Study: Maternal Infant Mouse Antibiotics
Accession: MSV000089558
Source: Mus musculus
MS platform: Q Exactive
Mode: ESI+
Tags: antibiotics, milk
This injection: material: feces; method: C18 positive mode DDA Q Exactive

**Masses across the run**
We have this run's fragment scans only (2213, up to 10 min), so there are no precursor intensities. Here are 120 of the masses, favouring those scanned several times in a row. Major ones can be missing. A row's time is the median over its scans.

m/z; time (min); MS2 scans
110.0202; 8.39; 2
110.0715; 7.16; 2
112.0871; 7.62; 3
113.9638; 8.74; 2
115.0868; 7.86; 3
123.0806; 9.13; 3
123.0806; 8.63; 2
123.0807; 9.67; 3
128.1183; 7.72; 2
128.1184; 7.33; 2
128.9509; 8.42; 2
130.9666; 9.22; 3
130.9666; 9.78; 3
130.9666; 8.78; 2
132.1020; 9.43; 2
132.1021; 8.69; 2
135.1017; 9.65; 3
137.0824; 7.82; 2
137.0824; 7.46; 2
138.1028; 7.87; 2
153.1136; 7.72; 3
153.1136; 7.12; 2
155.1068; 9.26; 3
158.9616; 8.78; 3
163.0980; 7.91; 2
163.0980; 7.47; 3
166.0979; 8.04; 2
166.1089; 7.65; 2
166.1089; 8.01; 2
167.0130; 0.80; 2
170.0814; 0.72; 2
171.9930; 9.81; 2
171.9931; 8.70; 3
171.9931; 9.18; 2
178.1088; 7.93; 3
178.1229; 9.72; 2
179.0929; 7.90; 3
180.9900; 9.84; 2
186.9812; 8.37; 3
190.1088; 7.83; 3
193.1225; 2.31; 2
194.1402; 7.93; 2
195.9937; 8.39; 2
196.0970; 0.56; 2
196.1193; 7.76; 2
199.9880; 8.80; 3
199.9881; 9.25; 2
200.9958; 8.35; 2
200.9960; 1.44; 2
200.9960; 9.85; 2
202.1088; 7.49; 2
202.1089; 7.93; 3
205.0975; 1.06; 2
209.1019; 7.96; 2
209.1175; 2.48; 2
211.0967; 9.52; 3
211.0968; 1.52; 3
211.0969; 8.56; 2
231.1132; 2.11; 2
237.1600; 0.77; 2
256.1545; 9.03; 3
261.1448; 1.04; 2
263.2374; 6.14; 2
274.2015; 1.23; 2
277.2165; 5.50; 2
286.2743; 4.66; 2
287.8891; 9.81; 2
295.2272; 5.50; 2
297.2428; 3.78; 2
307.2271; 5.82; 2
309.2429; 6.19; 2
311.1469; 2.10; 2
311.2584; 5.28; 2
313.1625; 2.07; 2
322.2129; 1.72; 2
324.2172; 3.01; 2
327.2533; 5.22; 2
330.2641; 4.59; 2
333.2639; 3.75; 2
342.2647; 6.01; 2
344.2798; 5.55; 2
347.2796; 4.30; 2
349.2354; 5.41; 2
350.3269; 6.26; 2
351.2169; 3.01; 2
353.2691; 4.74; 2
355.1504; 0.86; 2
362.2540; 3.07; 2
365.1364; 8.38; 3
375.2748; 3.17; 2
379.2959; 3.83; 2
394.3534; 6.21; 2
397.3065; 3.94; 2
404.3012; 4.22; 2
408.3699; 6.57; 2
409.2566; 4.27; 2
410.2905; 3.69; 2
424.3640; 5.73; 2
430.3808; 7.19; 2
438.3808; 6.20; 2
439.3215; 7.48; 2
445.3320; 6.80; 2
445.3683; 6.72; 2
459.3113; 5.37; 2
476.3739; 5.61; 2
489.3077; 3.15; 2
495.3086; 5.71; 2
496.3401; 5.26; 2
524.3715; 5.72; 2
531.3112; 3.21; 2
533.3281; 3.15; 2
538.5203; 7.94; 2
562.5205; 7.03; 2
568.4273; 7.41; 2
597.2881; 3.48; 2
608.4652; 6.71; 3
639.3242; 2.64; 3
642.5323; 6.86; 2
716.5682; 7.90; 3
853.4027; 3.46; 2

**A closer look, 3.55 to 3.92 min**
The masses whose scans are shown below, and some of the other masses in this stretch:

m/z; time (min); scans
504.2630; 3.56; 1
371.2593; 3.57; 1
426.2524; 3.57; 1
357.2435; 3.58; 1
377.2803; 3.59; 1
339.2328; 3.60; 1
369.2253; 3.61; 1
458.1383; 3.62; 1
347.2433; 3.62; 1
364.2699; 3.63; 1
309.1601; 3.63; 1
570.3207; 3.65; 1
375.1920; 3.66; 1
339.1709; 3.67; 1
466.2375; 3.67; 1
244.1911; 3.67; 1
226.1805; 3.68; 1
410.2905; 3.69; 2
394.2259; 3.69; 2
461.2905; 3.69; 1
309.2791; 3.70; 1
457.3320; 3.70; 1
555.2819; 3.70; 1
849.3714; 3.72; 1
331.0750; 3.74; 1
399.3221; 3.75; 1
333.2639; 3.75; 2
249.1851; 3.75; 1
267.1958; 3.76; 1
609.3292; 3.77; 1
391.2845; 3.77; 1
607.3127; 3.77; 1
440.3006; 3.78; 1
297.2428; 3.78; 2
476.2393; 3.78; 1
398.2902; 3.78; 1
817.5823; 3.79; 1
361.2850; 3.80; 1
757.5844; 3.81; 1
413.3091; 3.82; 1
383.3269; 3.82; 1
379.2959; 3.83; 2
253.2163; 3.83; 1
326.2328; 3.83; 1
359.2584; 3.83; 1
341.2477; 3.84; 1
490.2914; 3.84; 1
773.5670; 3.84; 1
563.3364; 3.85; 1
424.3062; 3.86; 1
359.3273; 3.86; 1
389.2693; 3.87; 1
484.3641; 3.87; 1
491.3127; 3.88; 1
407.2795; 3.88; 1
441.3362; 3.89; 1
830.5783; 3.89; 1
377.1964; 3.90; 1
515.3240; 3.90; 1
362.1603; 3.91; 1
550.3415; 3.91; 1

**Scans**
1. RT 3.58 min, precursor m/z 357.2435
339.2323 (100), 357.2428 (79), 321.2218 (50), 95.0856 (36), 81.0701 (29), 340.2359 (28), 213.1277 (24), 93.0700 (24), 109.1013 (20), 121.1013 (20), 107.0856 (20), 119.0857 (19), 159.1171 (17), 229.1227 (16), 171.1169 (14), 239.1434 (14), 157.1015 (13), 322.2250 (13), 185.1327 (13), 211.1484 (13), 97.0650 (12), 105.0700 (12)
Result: Composition C23H33O3+; not identified further. (p = 1.00). Class: Steroids and steroid derivatives.
Peak assignments:
- m/z 81.0701 C6H9+
- m/z 93.0700 C7H9+
- m/z 95.0856 C7H11+
- m/z 97.0650 C6H9O+
- m/z 105.0700 C8H9+
- m/z 107.0856 C8H11+
- m/z 109.1013 C8H13+
- m/z 119.0857 C9H11+
- m/z 157.1015 C12H13+
- m/z 159.1171 C12H15+ loss of C11H18O3
- m/z 171.1169 C13H15+ loss of C10H18O3
- m/z 185.1327 C14H17+ loss of C9H16O3
- m/z 211.1484 C16H19+ loss of C7H14O3
- m/z 213.1277 C15H17O+ loss of C8H16O2
- m/z 229.1227 C15H17O2+ loss of C8H16O
- m/z 239.1434 C17H19O+ loss of C6H14O2
- m/z 321.2218 C23H29O+ loss of 2 H2O
- m/z 339.2323 C23H31O2+ loss of H2O
- m/z 357.2428 C23H33O3+ (precursor)

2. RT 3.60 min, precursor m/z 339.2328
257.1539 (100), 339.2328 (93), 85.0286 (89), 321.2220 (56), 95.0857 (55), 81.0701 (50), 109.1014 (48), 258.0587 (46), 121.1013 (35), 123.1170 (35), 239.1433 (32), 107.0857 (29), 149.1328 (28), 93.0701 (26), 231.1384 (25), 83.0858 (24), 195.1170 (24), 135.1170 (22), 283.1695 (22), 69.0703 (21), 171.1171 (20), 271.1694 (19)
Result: Best ion formula, uncertain: C23H31O2+. This ion alone may not settle the call. (p = 0.88).
Peak assignments:
- m/z 69.0703 C5H9+
- m/z 81.0701 C6H9+
- m/z 83.0858 C6H11+
- m/z 85.0286 C4H5O2+
- m/z 93.0701 C7H9+
- m/z 95.0857 C7H11+
- m/z 107.0857 C8H11+
- m/z 109.1014 C8H13+
- m/z 123.1170 C9H15+
- m/z 135.1170 C10H15+
- m/z 149.1328 C11H17+ loss of C12H14O2
- m/z 171.1171 C13H15+ loss of C10H16O2
- m/z 195.1170 C15H15+ loss of C8H16O2
- m/z 231.1384 C15H19O2+ loss of C8H12
- m/z 239.1433 C17H19O+ loss of C6H12O
- m/z 257.1539 C17H21O2+ loss of C6H10
- m/z 271.1694 C18H23O2+ loss of C5H8
- m/z 283.1695 C19H23O2+ loss of C4H8
- m/z 321.2220 C23H29O+ loss of H2O
- m/z 339.2328 C23H31O2+ (precursor)

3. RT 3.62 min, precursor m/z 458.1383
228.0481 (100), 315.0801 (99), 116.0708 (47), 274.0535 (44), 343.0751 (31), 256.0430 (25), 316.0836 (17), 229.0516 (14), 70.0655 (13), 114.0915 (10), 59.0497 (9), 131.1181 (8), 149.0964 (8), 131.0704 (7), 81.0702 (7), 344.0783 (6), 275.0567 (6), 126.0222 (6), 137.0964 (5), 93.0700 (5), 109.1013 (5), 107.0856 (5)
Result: Ion C22H24N3O6S+; neutral C22H23N3O6S, RDBE 13; structure open.
Peak assignments:
- m/z 59.0497 C3H7O+
- m/z 70.0655 C4H8N+
- m/z 81.0702 C6H9+
- m/z 93.0700 C7H9+
- m/z 107.0856 C8H11+
- m/z 109.1013 C8H13+
- m/z 114.0915 C6H12NO+
- m/z 116.0708 C5H10NO2+
- m/z 126.0222 C2H8NO3S+
- m/z 131.0704 C6H11O3+
- m/z 131.1181 C6H15N2O+
- m/z 137.0964 C9H13O+
- m/z 149.0964 C10H13O+
- m/z 228.0481 C13H10NOS+
- m/z 256.0430 C14H10NO2S+
- m/z 274.0535 C14H12NO3S+ loss of C8H12N2O3
- m/z 315.0801 C16H15N2O3S+ loss of C6H9NO3
- m/z 343.0751 C17H15N2O4S+ loss of C5H9NO2

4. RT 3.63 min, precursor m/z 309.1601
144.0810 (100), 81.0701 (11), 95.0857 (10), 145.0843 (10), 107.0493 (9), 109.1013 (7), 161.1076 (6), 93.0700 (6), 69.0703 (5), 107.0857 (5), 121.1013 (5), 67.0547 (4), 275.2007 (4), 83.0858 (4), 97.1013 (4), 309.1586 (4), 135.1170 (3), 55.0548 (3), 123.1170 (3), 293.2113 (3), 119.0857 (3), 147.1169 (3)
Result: C19H21N2O2+; most likely C19H20N2O2 as [M+H]+. No structure assigned. (p = 0.91).
Peak assignments:
- m/z 67.0547 C5H7+
- m/z 69.0703 C5H9+
- m/z 81.0701 C6H9+
- m/z 93.0700 C7H9+
- m/z 95.0857 C7H11+
- m/z 107.0493 C7H7O+
- m/z 107.0857 C8H11+
- m/z 109.1013 C8H13+
- m/z 144.0810 C10H10N+ loss of C9H11NO2
- m/z 161.1076 C10H13N2+ loss of C9H8O2
- m/z 309.1586 C19H21N2O2+ (precursor)
Possible structures for C19H20N2O2 [M+H]+ (probability):
- 17% 3-(4-hydroxyphenyl)-N-[2-(1H-indol-3-yl)ethyl]propanamide, O=C(CCc1ccc(O)cc1)NCCc1c[nH]c2ccccc12 (in silico)
- 83% none of these

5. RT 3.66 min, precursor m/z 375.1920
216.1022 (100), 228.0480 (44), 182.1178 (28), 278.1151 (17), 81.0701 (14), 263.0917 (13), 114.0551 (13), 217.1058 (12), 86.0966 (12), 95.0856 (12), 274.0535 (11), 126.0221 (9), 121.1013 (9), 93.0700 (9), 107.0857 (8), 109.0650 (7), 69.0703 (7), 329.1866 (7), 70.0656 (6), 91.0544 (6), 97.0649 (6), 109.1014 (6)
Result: C20H27N2O5+; most likely C20H26N2O5 as [M+H]+. No structure assigned. (p = 0.97).
Peak assignments:
- m/z 69.0703 C5H9+
- m/z 70.0656 C4H8N+
- m/z 81.0701 C6H9+
- m/z 86.0966 C5H12N+
- m/z 91.0544 C7H7+
- m/z 93.0700 C7H9+
- m/z 95.0856 C7H11+
- m/z 97.0649 C6H9O+
- m/z 107.0857 C8H11+
- m/z 109.0650 C7H9O+
- m/z 109.1014 C8H13+
- m/z 114.0551 C5H8NO2+
- m/z 182.1178 C10H16NO2+ loss of C10H11NO3
- m/z 216.1022 C13H14NO2+ loss of C7H13NO3
- m/z 263.0917 C14H15O5+ loss of C6H12N2
- m/z 278.1151 C15H18O5+•
- m/z 329.1866 C19H25N2O3+ loss of CH2O2

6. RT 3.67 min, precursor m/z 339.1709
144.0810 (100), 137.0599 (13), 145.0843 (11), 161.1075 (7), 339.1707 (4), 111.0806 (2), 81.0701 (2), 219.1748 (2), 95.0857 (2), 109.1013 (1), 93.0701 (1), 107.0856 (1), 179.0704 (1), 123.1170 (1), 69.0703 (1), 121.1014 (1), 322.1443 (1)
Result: C20H23N2O3+; most likely C20H22N2O3 as [M+H]+. No structure assigned. (p = 0.99).
Peak assignments:
- m/z 137.0599 C8H9O2+
- m/z 144.0810 C10H10N+ loss of C10H13NO3
- m/z 161.1075 C10H13N2+ loss of C10H10O3
- m/z 339.1707 C20H23N2O3+ (precursor)
Possible structures for C20H22N2O3 [M+H]+ (probability):
- 22% COc1cc(CCC(=O)NCCc2c[nH]c3ccccc23)ccc1O (in silico)
- 78% none of these

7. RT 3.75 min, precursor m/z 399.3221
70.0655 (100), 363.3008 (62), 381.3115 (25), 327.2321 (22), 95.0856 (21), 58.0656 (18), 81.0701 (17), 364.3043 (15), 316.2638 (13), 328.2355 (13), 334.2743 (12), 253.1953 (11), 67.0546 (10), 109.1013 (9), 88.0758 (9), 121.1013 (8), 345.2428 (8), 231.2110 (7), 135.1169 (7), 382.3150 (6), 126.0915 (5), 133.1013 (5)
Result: C22H43N2O4+; most likely C22H42N2O4 as [M+H]+. No structure assigned. (p = 0.81).
Peak assignments:
- m/z 58.0656 C3H8N+
- m/z 67.0546 C5H7+
- m/z 70.0655 C4H8N+
- m/z 81.0701 C6H9+
- m/z 88.0758 C4H10NO+
- m/z 95.0856 C7H11+
- m/z 109.1013 C8H13+
- m/z 126.0915 C7H12NO+
- m/z 133.1013 C10H13+
- m/z 135.1169 C10H15+
- m/z 253.1953 C19H25+
- m/z 316.2638 C21H34NO+
- m/z 334.2743 C21H36NO2+
- m/z 363.3008 C22H39N2O2+ loss of 2 H2O
- m/z 381.3115 C22H41N2O3+ loss of H2O

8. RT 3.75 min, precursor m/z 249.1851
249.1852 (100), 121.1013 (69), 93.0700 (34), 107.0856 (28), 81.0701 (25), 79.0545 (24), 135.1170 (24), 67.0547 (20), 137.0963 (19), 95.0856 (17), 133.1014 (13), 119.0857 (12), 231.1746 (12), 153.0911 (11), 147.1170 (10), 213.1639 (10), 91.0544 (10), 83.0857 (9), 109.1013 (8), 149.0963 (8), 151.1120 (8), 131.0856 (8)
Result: Composition C16H25O2+; not identified further. (p = 1.00).
Peak assignments:
- m/z 67.0547 C5H7+ loss of C11H18O2
- m/z 79.0545 C6H7+ loss of C10H18O2
- m/z 81.0701 C6H9+ loss of C10H16O2
- m/z 83.0857 C6H11+ loss of C10H14O2
- m/z 91.0544 C7H7+ loss of C9H18O2
- m/z 93.0700 C7H9+ loss of C9H16O2
- m/z 95.0856 C7H11+ loss of C9H14O2
- m/z 107.0856 C8H11+ loss of C8H14O2
- m/z 109.1013 C8H13+ loss of C8H12O2
- m/z 119.0857 C9H11+ loss of C7H14O2
- m/z 131.0856 C10H11+ loss of C6H14O2
- m/z 133.1014 C10H13+ loss of C6H12O2
- m/z 135.1170 C10H15+ loss of C6H10O2
- m/z 137.0963 C9H13O+ loss of C7H12O
- m/z 147.1170 C11H15+ loss of C5H10O2
- m/z 149.0963 C10H13O+ loss of C6H12O
- m/z 151.1120 C10H15O+ loss of C6H10O
- m/z 153.0911 C9H13O2+ loss of C7H12
- m/z 213.1639 C16H21+ loss of 2 H2O
- m/z 231.1746 C16H23O+ loss of H2O
- m/z 249.1852 C16H25O2+ (precursor)

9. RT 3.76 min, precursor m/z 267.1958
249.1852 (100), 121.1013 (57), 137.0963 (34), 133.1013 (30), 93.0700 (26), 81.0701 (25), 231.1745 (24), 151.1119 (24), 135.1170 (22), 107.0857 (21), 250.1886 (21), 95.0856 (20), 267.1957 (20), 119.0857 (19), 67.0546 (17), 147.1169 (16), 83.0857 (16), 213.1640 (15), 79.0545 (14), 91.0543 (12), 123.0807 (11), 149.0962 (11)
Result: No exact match. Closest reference: FA 18:2;O3 ([M+H-2H2O]+ 293.2111), shifted by -26.0157 (-C2H2). Ion formula C16H27O3+. The link is tentative.
Peak assignments:
- m/z 67.0546 C5H7+
- m/z 79.0545 C6H7+ loss of C10H20O3
- m/z 81.0701 C6H9+ loss of C10H18O3
- m/z 83.0857 C6H11+ loss of C10H16O3
- m/z 91.0543 C7H7+ loss of C9H20O3
- m/z 93.0700 C7H9+ loss of C9H18O3
- m/z 95.0856 C7H11+ loss of C9H16O3
- m/z 107.0857 C8H11+ loss of C8H16O3
- m/z 119.0857 C9H11+ loss of C7H16O3
- m/z 123.0807 C8H11O+ loss of C8H16O2
- m/z 133.1013 C10H13+ loss of C6H14O3
- m/z 135.1170 C10H15+ loss of C6H12O3
- m/z 137.0963 C9H13O+ loss of C7H14O2
- m/z 147.1169 C11H15+ loss of C5H12O3
- m/z 149.0962 C10H13O+ loss of C6H14O2
- m/z 151.1119 C10H15O+ loss of C6H12O2
- m/z 213.1640 C16H21+ loss of 3 H2O
- m/z 231.1745 C16H23O+ loss of 2 H2O
- m/z 249.1852 C16H25O2+ loss of H2O
- m/z 267.1957 C16H27O3+ (precursor)

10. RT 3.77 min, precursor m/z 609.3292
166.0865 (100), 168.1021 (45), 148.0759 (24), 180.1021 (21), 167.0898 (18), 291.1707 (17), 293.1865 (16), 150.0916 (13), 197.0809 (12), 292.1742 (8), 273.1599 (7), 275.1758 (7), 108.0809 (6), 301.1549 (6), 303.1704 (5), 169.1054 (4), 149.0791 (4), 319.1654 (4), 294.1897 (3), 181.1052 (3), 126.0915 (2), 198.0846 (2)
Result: Composition C33H45N4O7+; not identified further. (p = 0.96).
Peak assignments:
- m/z 108.0809 C7H10N+
- m/z 148.0759 C9H10NO+
- m/z 150.0916 C9H12NO+
- m/z 166.0865 C9H12NO2+
- m/z 168.1021 C9H14NO2+
- m/z 180.1021 C10H14NO2+
- m/z 197.0809 C10H13O4+
- m/z 273.1599 C16H21N2O2+
- m/z 275.1758 C16H23N2O2+
- m/z 291.1707 C16H23N2O3+
- m/z 293.1865 C16H25N2O3+
- m/z 301.1549 C17H21N2O3+
- m/z 303.1704 C17H23N2O3+

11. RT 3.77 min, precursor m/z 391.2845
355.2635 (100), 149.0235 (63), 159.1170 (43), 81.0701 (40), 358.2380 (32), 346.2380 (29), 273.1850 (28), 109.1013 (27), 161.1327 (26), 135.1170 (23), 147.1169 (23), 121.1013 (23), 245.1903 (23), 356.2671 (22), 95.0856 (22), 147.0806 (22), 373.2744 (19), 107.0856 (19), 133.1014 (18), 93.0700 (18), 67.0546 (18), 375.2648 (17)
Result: Composition C24H39O4+; not identified further. (p = 1.00).
Peak assignments:
- m/z 67.0546 C5H7+
- m/z 81.0701 C6H9+
- m/z 93.0700 C7H9+
- m/z 95.0856 C7H11+
- m/z 107.0856 C8H11+
- m/z 109.1013 C8H13+
- m/z 133.1014 C10H13+
- m/z 135.1170 C10H15+
- m/z 147.0806 C10H11O+
- m/z 147.1169 C11H15+
- m/z 149.0235 C8H5O3+
- m/z 159.1170 C12H15+
- m/z 161.1327 C12H17+
- m/z 245.1903 C17H25O+ loss of C7H14O3
- m/z 273.1850 C18H25O2+ loss of C6H14O2
- m/z 355.2635 C24H35O2+ loss of 2 H2O
- m/z 373.2744 C24H37O3+ loss of H2O

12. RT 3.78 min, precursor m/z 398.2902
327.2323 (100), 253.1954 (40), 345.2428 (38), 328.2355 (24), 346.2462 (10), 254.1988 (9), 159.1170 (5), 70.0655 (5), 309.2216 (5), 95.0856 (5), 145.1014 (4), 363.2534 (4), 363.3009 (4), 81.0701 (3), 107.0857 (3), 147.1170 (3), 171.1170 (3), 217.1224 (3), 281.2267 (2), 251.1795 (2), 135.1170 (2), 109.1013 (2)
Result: C22H40NO5+; most likely C22H36O5 as [M+NH4]+. No structure assigned. (p = 0.98).
Peak assignments:
- m/z 95.0856 C7H11+
- m/z 145.1014 C11H13+
- m/z 159.1170 C12H15+
- m/z 253.1954 C19H25+
- m/z 309.2216 C22H29O+
- m/z 327.2323 C22H31O2+
- m/z 345.2428 C22H33O3+ loss of 2 H2O + NH3
- m/z 363.2534 C22H35O4+ loss of H2O + NH3
Possible structures for C22H36O5 [M+NH4]+ (probability):
- 19% Bisnorcholic acid, CC(C(=O)O)C1CCC2C3C(O)CC4CC(O)CCC4(C)C3CC(O)C12C
- 5% Dinoravicholic acid, CC(C(=O)O)C1C(O)CC2C3C(O)CC4CC(O)CCC4(C)C3CCC21C
- 5% CC12CCC(O)CC1CC(O)C1C3CCC(CCCC(=O)O)C3C(O)CC12
- 3% Dinorhyocholic acid, CC(C(=O)O)C1CCC2C3C(O)C(O)C4CC(O)CCC4(C)C3CCC12C
- 3% CC(C(=O)O)C1CCC2C3CCC4CC(O)(O)CCC4(C)C3CC(O)C12C
- 65% none of these

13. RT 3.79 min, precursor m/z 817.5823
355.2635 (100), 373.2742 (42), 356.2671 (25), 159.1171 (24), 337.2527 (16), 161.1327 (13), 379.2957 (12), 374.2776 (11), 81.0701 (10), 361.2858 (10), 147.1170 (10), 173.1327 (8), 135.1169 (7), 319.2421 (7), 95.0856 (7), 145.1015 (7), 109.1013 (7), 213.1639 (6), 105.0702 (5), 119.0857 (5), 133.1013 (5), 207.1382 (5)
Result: Composition C48H81O10+; not identified further. (p = 1.00).
Peak assignments:
- m/z 81.0701 C6H9+
- m/z 95.0856 C7H11+
- m/z 105.0702 C8H9+
- m/z 109.1013 C8H13+
- m/z 119.0857 C9H11+
- m/z 133.1013 C10H13+
- m/z 135.1169 C10H15+
- m/z 145.1015 C11H13+
- m/z 147.1170 C11H15+
- m/z 159.1171 C12H15+
- m/z 161.1327 C12H17+
- m/z 173.1327 C13H17+
- m/z 207.1382 C13H19O2+
- m/z 213.1639 C16H21+
- m/z 319.2421 C24H31+
- m/z 337.2527 C24H33O+
- m/z 355.2635 C24H35O2+
- m/z 373.2742 C24H37O3+

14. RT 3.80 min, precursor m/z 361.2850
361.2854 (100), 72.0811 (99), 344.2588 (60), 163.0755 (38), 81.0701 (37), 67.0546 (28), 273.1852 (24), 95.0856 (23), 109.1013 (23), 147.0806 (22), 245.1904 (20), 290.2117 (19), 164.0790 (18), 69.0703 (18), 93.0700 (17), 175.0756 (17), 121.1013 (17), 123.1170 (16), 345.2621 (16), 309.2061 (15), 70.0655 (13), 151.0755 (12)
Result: Composition C22H37N2O2+; not identified further. (p = 0.99).
Peak assignments:
- m/z 67.0546 C5H7+
- m/z 69.0703 C5H9+
- m/z 70.0655 C4H8N+
- m/z 72.0811 C4H10N+
- m/z 81.0701 C6H9+
- m/z 93.0700 C7H9+
- m/z 95.0856 C7H11+
- m/z 109.1013 C8H13+
- m/z 123.1170 C9H15+
- m/z 147.0806 C10H11O+
- m/z 151.0755 C9H11O2+
- m/z 163.0755 C10H11O2+ loss of C12H26N2
- m/z 175.0756 C11H11O2+ loss of C11H26N2
- m/z 245.1904 C17H25O+ loss of C5H12N2O
- m/z 273.1852 C18H25O2+ loss of C4H12N2
- m/z 290.2117 C18H28NO2+ loss of C4H9N
- m/z 344.2588 C22H34NO2+ loss of NH3
- m/z 361.2854 C22H37N2O2+ (precursor)

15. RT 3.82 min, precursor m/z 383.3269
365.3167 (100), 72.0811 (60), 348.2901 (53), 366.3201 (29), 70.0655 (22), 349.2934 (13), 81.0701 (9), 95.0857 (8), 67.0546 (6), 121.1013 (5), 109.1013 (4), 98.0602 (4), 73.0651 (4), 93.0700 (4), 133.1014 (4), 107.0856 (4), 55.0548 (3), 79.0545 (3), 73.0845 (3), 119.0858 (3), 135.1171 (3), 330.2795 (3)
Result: C22H43N2O3+; most likely C22H42N2O3 as [M+H]+. No structure assigned. (p = 0.97).
Peak assignments:
- m/z 67.0546 C5H7+
- m/z 70.0655 C4H8N+
- m/z 72.0811 C4H10N+
- m/z 73.0651 C4H9O+
- m/z 81.0701 C6H9+
- m/z 93.0700 C7H9+
- m/z 95.0857 C7H11+
- m/z 98.0602 C5H8NO+
- m/z 109.1013 C8H13+
- m/z 133.1014 C10H13+
- m/z 348.2901 C22H38NO2+ loss of H2O + NH3
- m/z 365.3167 C22H41N2O2+ loss of H2O

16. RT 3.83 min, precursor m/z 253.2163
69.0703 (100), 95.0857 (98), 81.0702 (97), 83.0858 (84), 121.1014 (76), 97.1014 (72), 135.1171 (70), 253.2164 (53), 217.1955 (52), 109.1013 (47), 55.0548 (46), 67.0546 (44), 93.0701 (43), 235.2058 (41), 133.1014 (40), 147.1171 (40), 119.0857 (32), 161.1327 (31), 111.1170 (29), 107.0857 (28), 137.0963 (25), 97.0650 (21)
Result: Composition C16H29O2+; not identified further. (p = 1.00). Class: Fatty Acyls.
Peak assignments:
- m/z 55.0548 C4H7+ loss of C12H22O2
- m/z 67.0546 C5H7+ loss of C11H22O2
- m/z 69.0703 C5H9+ loss of C11H20O2
- m/z 81.0702 C6H9+ loss of C10H20O2
- m/z 83.0858 C6H11+ loss of C10H18O2
- m/z 93.0701 C7H9+ loss of C9H20O2
- m/z 95.0857 C7H11+ loss of C9H18O2
- m/z 97.0650 C6H9O+ loss of C10H20O
- m/z 97.1014 C7H13+ loss of C9H16O2
- m/z 107.0857 C8H11+ loss of C8H18O2
- m/z 109.1013 C8H13+ loss of C8H16O2
- m/z 111.1170 C8H15+ loss of C8H14O2
- m/z 119.0857 C9H11+
- m/z 133.1014 C10H13+
- m/z 135.1171 C10H15+ loss of C6H14O2
- m/z 137.0963 C9H13O+ loss of C7H16O
- m/z 217.1955 C16H25+ loss of 2 H2O
- m/z 235.2058 C16H27O+ loss of H2O
- m/z 253.2164 C16H29O2+ (precursor)

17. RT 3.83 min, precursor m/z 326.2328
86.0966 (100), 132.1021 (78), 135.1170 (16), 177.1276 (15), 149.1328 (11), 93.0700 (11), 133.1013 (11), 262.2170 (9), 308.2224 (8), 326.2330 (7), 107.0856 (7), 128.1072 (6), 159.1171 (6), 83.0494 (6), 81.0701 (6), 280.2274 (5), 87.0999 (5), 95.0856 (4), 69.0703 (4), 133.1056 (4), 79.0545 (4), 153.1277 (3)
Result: C18H32NO4+; most likely C18H31NO4 as [M+H]+. No structure assigned. (p = 0.70).
Peak assignments:
- m/z 69.0703 C5H9+
- m/z 79.0545 C6H7+
- m/z 81.0701 C6H9+
- m/z 83.0494 C5H7O+
- m/z 86.0966 C5H12N+
- m/z 93.0700 C7H9+
- m/z 95.0856 C7H11+
- m/z 107.0856 C8H11+
- m/z 128.1072 C7H14NO+ loss of C11H18O3
- m/z 132.1021 C6H14NO2+ loss of C12H18O2
- m/z 133.1013 C10H13+ loss of C8H19NO4
- m/z 135.1170 C10H15+ loss of C8H17NO4
- m/z 149.1328 C11H17+ loss of C7H15NO4
- m/z 159.1171 C12H15+
- m/z 177.1276 C12H17O+ loss of C6H15NO3
- m/z 262.2170 C17H28NO+ loss of CH2O2 + H2O
- m/z 280.2274 C17H30NO2+ loss of CH2O2
- m/z 308.2224 C18H30NO3+ loss of H2O
- m/z 326.2330 C18H32NO4+ (precursor)
Possible structures for C18H31NO4 [M+H]+ (probability):
- 21% N-<9,10-dihydrojasmonoyl>-(S)-isoleucine, CCCCCC1C(=O)CCC1CC(=O)NC(C(=O)O)C(C)CC
- 79% none of these

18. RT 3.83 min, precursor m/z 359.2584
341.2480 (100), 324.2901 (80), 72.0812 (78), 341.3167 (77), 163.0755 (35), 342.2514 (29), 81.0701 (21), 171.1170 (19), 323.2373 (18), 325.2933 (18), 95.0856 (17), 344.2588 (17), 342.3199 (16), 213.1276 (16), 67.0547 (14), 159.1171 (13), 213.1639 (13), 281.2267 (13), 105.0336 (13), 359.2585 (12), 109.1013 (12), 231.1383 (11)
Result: Composition C23H35O3+; not identified further. (p = 0.98).
Peak assignments:
- m/z 67.0547 C5H7+
- m/z 81.0701 C6H9+
- m/z 95.0856 C7H11+
- m/z 105.0336 C7H5O+
- m/z 109.1013 C8H13+
- m/z 159.1171 C12H15+
- m/z 163.0755 C10H11O2+ loss of C13H24O
- m/z 171.1170 C13H15+ loss of C10H20O3
- m/z 213.1276 C15H17O+ loss of C8H18O2
- m/z 213.1639 C16H21+ loss of C7H14O3
- m/z 231.1383 C15H19O2+ loss of C8H16O
- m/z 281.2267 C21H29+ loss of C2H6O3
- m/z 323.2373 C23H31O+ loss of 2 H2O
- m/z 341.2480 C23H33O2+ loss of H2O
- m/z 359.2585 C23H35O3+ (precursor)

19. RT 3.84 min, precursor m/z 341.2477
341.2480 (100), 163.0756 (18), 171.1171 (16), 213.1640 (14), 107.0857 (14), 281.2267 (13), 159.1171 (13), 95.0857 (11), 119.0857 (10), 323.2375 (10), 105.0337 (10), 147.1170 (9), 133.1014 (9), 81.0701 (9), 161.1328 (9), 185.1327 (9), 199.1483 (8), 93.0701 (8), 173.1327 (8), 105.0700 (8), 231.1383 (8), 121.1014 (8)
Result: Composition C23H33O2+; not identified further. (p = 1.00). Class: Steroids and steroid derivatives.
Peak assignments:
- m/z 81.0701 C6H9+
- m/z 93.0701 C7H9+
- m/z 95.0857 C7H11+
- m/z 105.0337 C7H5O+
- m/z 105.0700 C8H9+
- m/z 107.0857 C8H11+
- m/z 119.0857 C9H11+
- m/z 133.1014 C10H13+
- m/z 147.1170 C11H15+ loss of C12H18O2
- m/z 159.1171 C12H15+ loss of C11H18O2
- m/z 161.1328 C12H17+ loss of C11H16O2
- m/z 163.0756 C10H11O2+ loss of C13H22
- m/z 171.1171 C13H15+ loss of C10H18O2
- m/z 173.1327 C13H17+ loss of C10H16O2
- m/z 185.1327 C14H17+ loss of C9H16O2
- m/z 199.1483 C15H19+ loss of C8H14O2
- m/z 213.1640 C16H21+ loss of C7H12O2
- m/z 231.1383 C15H19O2+ loss of C8H14
- m/z 281.2267 C21H29+ loss of C2H4O2
- m/z 323.2375 C23H31O+ loss of H2O
- m/z 341.2480 C23H33O2+ (precursor)

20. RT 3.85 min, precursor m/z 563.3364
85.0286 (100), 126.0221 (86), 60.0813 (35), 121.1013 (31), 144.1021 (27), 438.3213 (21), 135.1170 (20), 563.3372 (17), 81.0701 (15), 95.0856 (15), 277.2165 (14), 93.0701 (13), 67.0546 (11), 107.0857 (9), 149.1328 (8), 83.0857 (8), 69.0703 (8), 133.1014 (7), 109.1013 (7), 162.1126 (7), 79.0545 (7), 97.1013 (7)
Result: C27H51N2O8S+; most likely C27H50N2O8S as [M+H]+. No structure assigned. (p = 0.95).
Peak assignments:
- m/z 60.0813 C3H10N+
- m/z 67.0546 C5H7+
- m/z 69.0703 C5H9+
- m/z 79.0545 C6H7+
- m/z 81.0701 C6H9+
- m/z 83.0857 C6H11+
- m/z 85.0286 C4H5O2+
- m/z 93.0701 C7H9+
- m/z 95.0856 C7H11+
- m/z 97.1013 C7H13+
- m/z 107.0857 C8H11+
- m/z 109.1013 C8H13+
- m/z 126.0221 C2H8NO3S+
- m/z 133.1014 C10H13+
- m/z 135.1170 C10H15+
- m/z 144.1021 C7H14NO2+
- m/z 149.1328 C11H17+
- m/z 162.1126 C7H16NO3+
- m/z 277.2165 C18H29O2+
- m/z 438.3213 C25H44NO5+ loss of C2H7NO3S
- m/z 563.3372 C27H51N2O8S+ (precursor)
Possible structures for C27H50N2O8S [M+H]+ (probability):
- 19% C[N+](C)(C)CC(CC(=O)[O-])OC(=O)CCCCCCCC=CCCCCCCCC(=O)NCCS(=O)(=O)O (in silico)
- 81% none of these

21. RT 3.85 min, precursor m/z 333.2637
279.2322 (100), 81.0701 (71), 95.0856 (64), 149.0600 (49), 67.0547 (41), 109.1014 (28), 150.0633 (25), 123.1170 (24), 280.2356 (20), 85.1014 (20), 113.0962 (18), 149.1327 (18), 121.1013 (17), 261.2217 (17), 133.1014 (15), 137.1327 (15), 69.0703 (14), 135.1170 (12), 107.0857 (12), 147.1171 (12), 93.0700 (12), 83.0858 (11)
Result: C18H37O5+; most likely C18H36O5 as [M+H]+. No structure assigned. (p = 0.97). Class: Fatty Acyls.
Peak assignments:
- m/z 67.0547 C5H7+
- m/z 69.0703 C5H9+
- m/z 81.0701 C6H9+
- m/z 83.0858 C6H11+
- m/z 85.1014 C6H13+
- m/z 93.0700 C7H9+
- m/z 95.0856 C7H11+
- m/z 107.0857 C8H11+
- m/z 109.1014 C8H13+
- m/z 113.0962 C7H13O+
- m/z 123.1170 C9H15+
- m/z 133.1014 C10H13+
- m/z 135.1170 C10H15+
- m/z 137.1327 C10H17+
- m/z 147.1171 C11H15+
- m/z 149.1327 C11H17+
- m/z 261.2217 C18H29O+
- m/z 279.2322 C18H31O2+ loss of 3 H2O
Possible structures for C18H36O5 [M+H]+ (probability):
- 5% CCCCCC(O)C(O)CC(O)CCCCCCCCC(=O)O (in silico)
- 4% 9,10,13-trihydroxystearic acid, CCCCCC(O)CCC(O)C(O)CCCCCCCC(=O)O
- 3% 9,12,13-trihydroxyoctadecanoic acid, CCCCCC(O)C(O)CCC(O)CCCCCCCC(=O)O (in silico)
- 88% none of these

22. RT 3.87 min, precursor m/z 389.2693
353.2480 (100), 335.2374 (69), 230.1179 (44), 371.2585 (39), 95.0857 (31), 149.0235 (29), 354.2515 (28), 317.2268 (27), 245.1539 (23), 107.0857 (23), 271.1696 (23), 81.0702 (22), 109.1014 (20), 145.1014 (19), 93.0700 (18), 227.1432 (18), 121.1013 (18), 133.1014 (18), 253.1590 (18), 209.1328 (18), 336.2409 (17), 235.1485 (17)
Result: Composition C24H37O4+; not identified further. (p = 1.00). Class: Steroids and steroid derivatives.
Peak assignments:
- m/z 81.0702 C6H9+
- m/z 93.0700 C7H9+
- m/z 95.0857 C7H11+
- m/z 107.0857 C8H11+
- m/z 109.1014 C8H13+
- m/z 133.1014 C10H13+
- m/z 145.1014 C11H13+
- m/z 149.0235 C8H5O3+
- m/z 209.1328 C16H17+
- m/z 227.1432 C16H19O+ loss of C8H18O3
- m/z 245.1539 C16H21O2+ loss of C8H16O2
- m/z 271.1696 C18H23O2+ loss of C6H14O2
- m/z 317.2268 C24H29+
- m/z 335.2374 C24H31O+ loss of 3 H2O
- m/z 353.2480 C24H33O2+ loss of 2 H2O
- m/z 371.2585 C24H35O3+ loss of H2O

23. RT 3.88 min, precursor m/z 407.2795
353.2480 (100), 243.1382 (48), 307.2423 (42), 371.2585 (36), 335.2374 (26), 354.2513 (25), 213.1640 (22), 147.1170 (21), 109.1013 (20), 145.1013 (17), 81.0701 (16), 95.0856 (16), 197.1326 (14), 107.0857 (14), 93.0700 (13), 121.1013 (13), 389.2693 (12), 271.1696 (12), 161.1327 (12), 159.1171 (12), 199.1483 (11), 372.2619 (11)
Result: [M+H]+, C24H38O5, CC(CCC(=O)O)C1CCC2C3C(O)CC4CC(O)CCC4(C)C3CC(=O)C12C, 3-alpha-7-beta-12-keto [level 2].
Peak assignments:
- m/z 81.0701 C6H9+
- m/z 93.0700 C7H9+
- m/z 95.0856 C7H11+
- m/z 107.0857 C8H11+
- m/z 109.1013 C8H13+
- m/z 145.1013 C11H13+
- m/z 147.1170 C11H15+
- m/z 159.1171 C12H15+
- m/z 161.1327 C12H17+
- m/z 197.1326 C15H17+
- m/z 199.1483 C15H19+
- m/z 213.1640 C16H21+ loss of C8H18O5
- m/z 307.2423 C23H31+
- m/z 335.2374 C24H31O+
- m/z 353.2480 C24H33O2+ loss of 3 H2O
- m/z 371.2585 C24H35O3+ loss of 2 H2O
- m/z 389.2693 C24H37O4+ loss of H2O

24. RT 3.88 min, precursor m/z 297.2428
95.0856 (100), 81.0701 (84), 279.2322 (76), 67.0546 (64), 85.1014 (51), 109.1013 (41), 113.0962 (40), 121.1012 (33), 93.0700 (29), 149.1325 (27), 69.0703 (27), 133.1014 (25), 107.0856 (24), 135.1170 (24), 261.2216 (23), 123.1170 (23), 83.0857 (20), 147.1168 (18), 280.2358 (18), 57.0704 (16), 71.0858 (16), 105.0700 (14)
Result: Appears at about the same time as scan 21, and the two masses fit one molecule, C18H36O5, as [M+H]+ there and [M+H-2H2O]+ here. Going by this scan only: A weak lead: FA 18:1;O2, C18H34O4, [M+H-H2O]+. (p = 0.54).
Peak assignments:
- m/z 57.0704 C4H9+
- m/z 67.0546 C5H7+
- m/z 69.0703 C5H9+
- m/z 71.0858 C5H11+
- m/z 81.0701 C6H9+
- m/z 83.0857 C6H11+
- m/z 85.1014 C6H13+
- m/z 93.0700 C7H9+
- m/z 95.0856 C7H11+
- m/z 105.0700 C8H9+
- m/z 107.0856 C8H11+ loss of C10H22O3
- m/z 109.1013 C8H13+ loss of C10H20O3
- m/z 113.0962 C7H13O+ loss of C11H20O2
- m/z 123.1170 C9H15+ loss of C9H18O3
- m/z 133.1014 C10H13+
- m/z 135.1170 C10H15+ loss of C8H18O3
- m/z 147.1168 C11H15+
- m/z 149.1325 C11H17+ loss of C7H16O3
- m/z 261.2216 C18H29O+ loss of 2 H2O
- m/z 279.2322 C18H31O2+ loss of H2O

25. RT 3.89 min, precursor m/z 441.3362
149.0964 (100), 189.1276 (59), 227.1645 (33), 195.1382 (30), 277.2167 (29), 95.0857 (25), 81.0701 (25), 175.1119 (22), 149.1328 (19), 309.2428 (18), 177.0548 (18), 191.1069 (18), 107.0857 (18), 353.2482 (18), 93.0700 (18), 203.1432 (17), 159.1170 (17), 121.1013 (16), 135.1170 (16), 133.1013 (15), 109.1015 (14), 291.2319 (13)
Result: Composition C29H45O3+; not identified further. (p = 0.99).
Peak assignments:
- m/z 81.0701 C6H9+
- m/z 93.0700 C7H9+
- m/z 95.0857 C7H11+
- m/z 107.0857 C8H11+
- m/z 109.1015 C8H13+
- m/z 133.1013 C10H13+
- m/z 135.1170 C10H15+
- m/z 149.0964 C10H13O+
- m/z 149.1328 C11H17+
- m/z 159.1170 C12H15+
- m/z 175.1119 C12H15O+
- m/z 177.0548 C10H9O3+
- m/z 189.1276 C13H17O+
- m/z 191.1069 C12H15O2+
- m/z 195.1382 C12H19O2+
- m/z 203.1432 C14H19O+
- m/z 227.1645 C13H23O3+
- m/z 277.2167 C18H29O2+ loss of C11H16O
- m/z 291.2319 C19H31O2+ loss of C10H14O
- m/z 309.2428 C19H33O3+ loss of C10H12
- m/z 353.2482 C24H33O2+ loss of C5H12O

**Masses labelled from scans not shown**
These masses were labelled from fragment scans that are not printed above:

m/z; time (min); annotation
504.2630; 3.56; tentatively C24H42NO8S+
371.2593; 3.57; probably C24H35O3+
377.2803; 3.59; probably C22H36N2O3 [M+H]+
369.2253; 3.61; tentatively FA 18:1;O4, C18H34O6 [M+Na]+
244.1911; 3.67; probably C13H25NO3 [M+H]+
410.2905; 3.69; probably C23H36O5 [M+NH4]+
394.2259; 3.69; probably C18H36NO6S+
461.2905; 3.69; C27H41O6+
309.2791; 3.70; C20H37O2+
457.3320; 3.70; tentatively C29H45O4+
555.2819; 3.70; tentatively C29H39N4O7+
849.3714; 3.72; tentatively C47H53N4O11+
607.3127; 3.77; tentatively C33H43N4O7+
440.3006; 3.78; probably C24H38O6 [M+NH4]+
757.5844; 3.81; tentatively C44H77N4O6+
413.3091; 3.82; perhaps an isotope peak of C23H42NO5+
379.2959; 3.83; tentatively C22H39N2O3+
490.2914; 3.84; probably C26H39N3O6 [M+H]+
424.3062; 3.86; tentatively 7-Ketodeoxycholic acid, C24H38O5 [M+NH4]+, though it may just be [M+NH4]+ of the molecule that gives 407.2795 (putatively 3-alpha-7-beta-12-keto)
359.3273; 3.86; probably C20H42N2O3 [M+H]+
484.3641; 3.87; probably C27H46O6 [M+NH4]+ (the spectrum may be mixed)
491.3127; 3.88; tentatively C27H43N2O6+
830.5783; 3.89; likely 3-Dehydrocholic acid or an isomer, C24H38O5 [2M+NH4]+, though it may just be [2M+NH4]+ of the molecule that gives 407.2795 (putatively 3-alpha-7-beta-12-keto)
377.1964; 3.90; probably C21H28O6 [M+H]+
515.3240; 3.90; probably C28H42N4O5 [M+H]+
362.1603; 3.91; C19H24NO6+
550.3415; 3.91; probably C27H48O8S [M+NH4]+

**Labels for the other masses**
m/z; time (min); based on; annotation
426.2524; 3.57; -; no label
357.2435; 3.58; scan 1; C23H33O3+
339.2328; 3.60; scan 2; tentatively C23H31O2+
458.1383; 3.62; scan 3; C22H24N3O6S+
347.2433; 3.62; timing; probably [M+H]+ of the molecule that gives 369.2253 (tentatively FA 18:1;O4)
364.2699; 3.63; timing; probably [M+NH4]+ of the molecule that gives 369.2253 (tentatively FA 18:1;O4)
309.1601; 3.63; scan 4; probably C19H20N2O2 [M+H]+
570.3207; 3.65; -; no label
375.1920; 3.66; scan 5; probably C20H26N2O5 [M+H]+
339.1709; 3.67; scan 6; probably C20H22N2O3 [M+H]+
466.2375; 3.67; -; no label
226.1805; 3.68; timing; probably [M+H-H2O]+ of the molecule that gives 244.1911 (C13H25NO3)
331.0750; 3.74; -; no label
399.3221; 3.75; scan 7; probably C22H42N2O4 [M+H]+
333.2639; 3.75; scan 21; probably C18H36O5 [M+H]+
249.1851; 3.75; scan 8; C16H25O2+
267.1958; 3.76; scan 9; C16H27O3+
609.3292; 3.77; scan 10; C33H45N4O7+
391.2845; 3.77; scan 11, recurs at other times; C24H39O4+ (perhaps background, or a peak's tail)
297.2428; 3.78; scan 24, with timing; tentatively FA 18:1;O2, C18H34O4 [M+H-H2O]+, though it may just be [M+H-2H2O]+ of the molecule that gives 333.2639 (C18H36O5)
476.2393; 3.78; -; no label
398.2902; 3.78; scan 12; probably C22H36O5 [M+NH4]+
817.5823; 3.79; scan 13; C48H81O10+
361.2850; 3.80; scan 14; C22H37N2O2+
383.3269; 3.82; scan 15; probably C22H42N2O3 [M+H]+
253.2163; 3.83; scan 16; C16H29O2+
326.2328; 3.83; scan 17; probably C18H31NO4 [M+H]+
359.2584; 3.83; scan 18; C23H35O3+
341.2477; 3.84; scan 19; C23H33O2+
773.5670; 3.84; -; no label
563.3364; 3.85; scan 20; probably C27H50N2O8S [M+H]+
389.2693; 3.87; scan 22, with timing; probably [M+H-H2O]+ of the molecule that gives 407.2795 (putatively 3-alpha-7-beta-12-keto)
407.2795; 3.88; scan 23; putatively 3-alpha-7-beta-12-keto, C24H38O5 [M+H]+
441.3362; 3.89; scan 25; C29H45O3+

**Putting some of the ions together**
- At 3.61 min, 3 masses probably come from one molecule, tentatively FA 18:1;O4 (C18H34O6): 369.2253 [M+Na]+, 347.2433 [M+H]+ and 364.2699 [M+NH4]+.
- At 3.67 min, 2 masses probably come from one molecule, C13H25NO3: 244.1911 [M+H]+ and 226.1805 [M+H-H2O]+.
- At 3.88 min, 2 masses probably come from one molecule, putatively 3-alpha-7-beta-12-keto (C24H38O5): 407.2795 [M+H]+ and 389.2693 [M+H-H2O]+.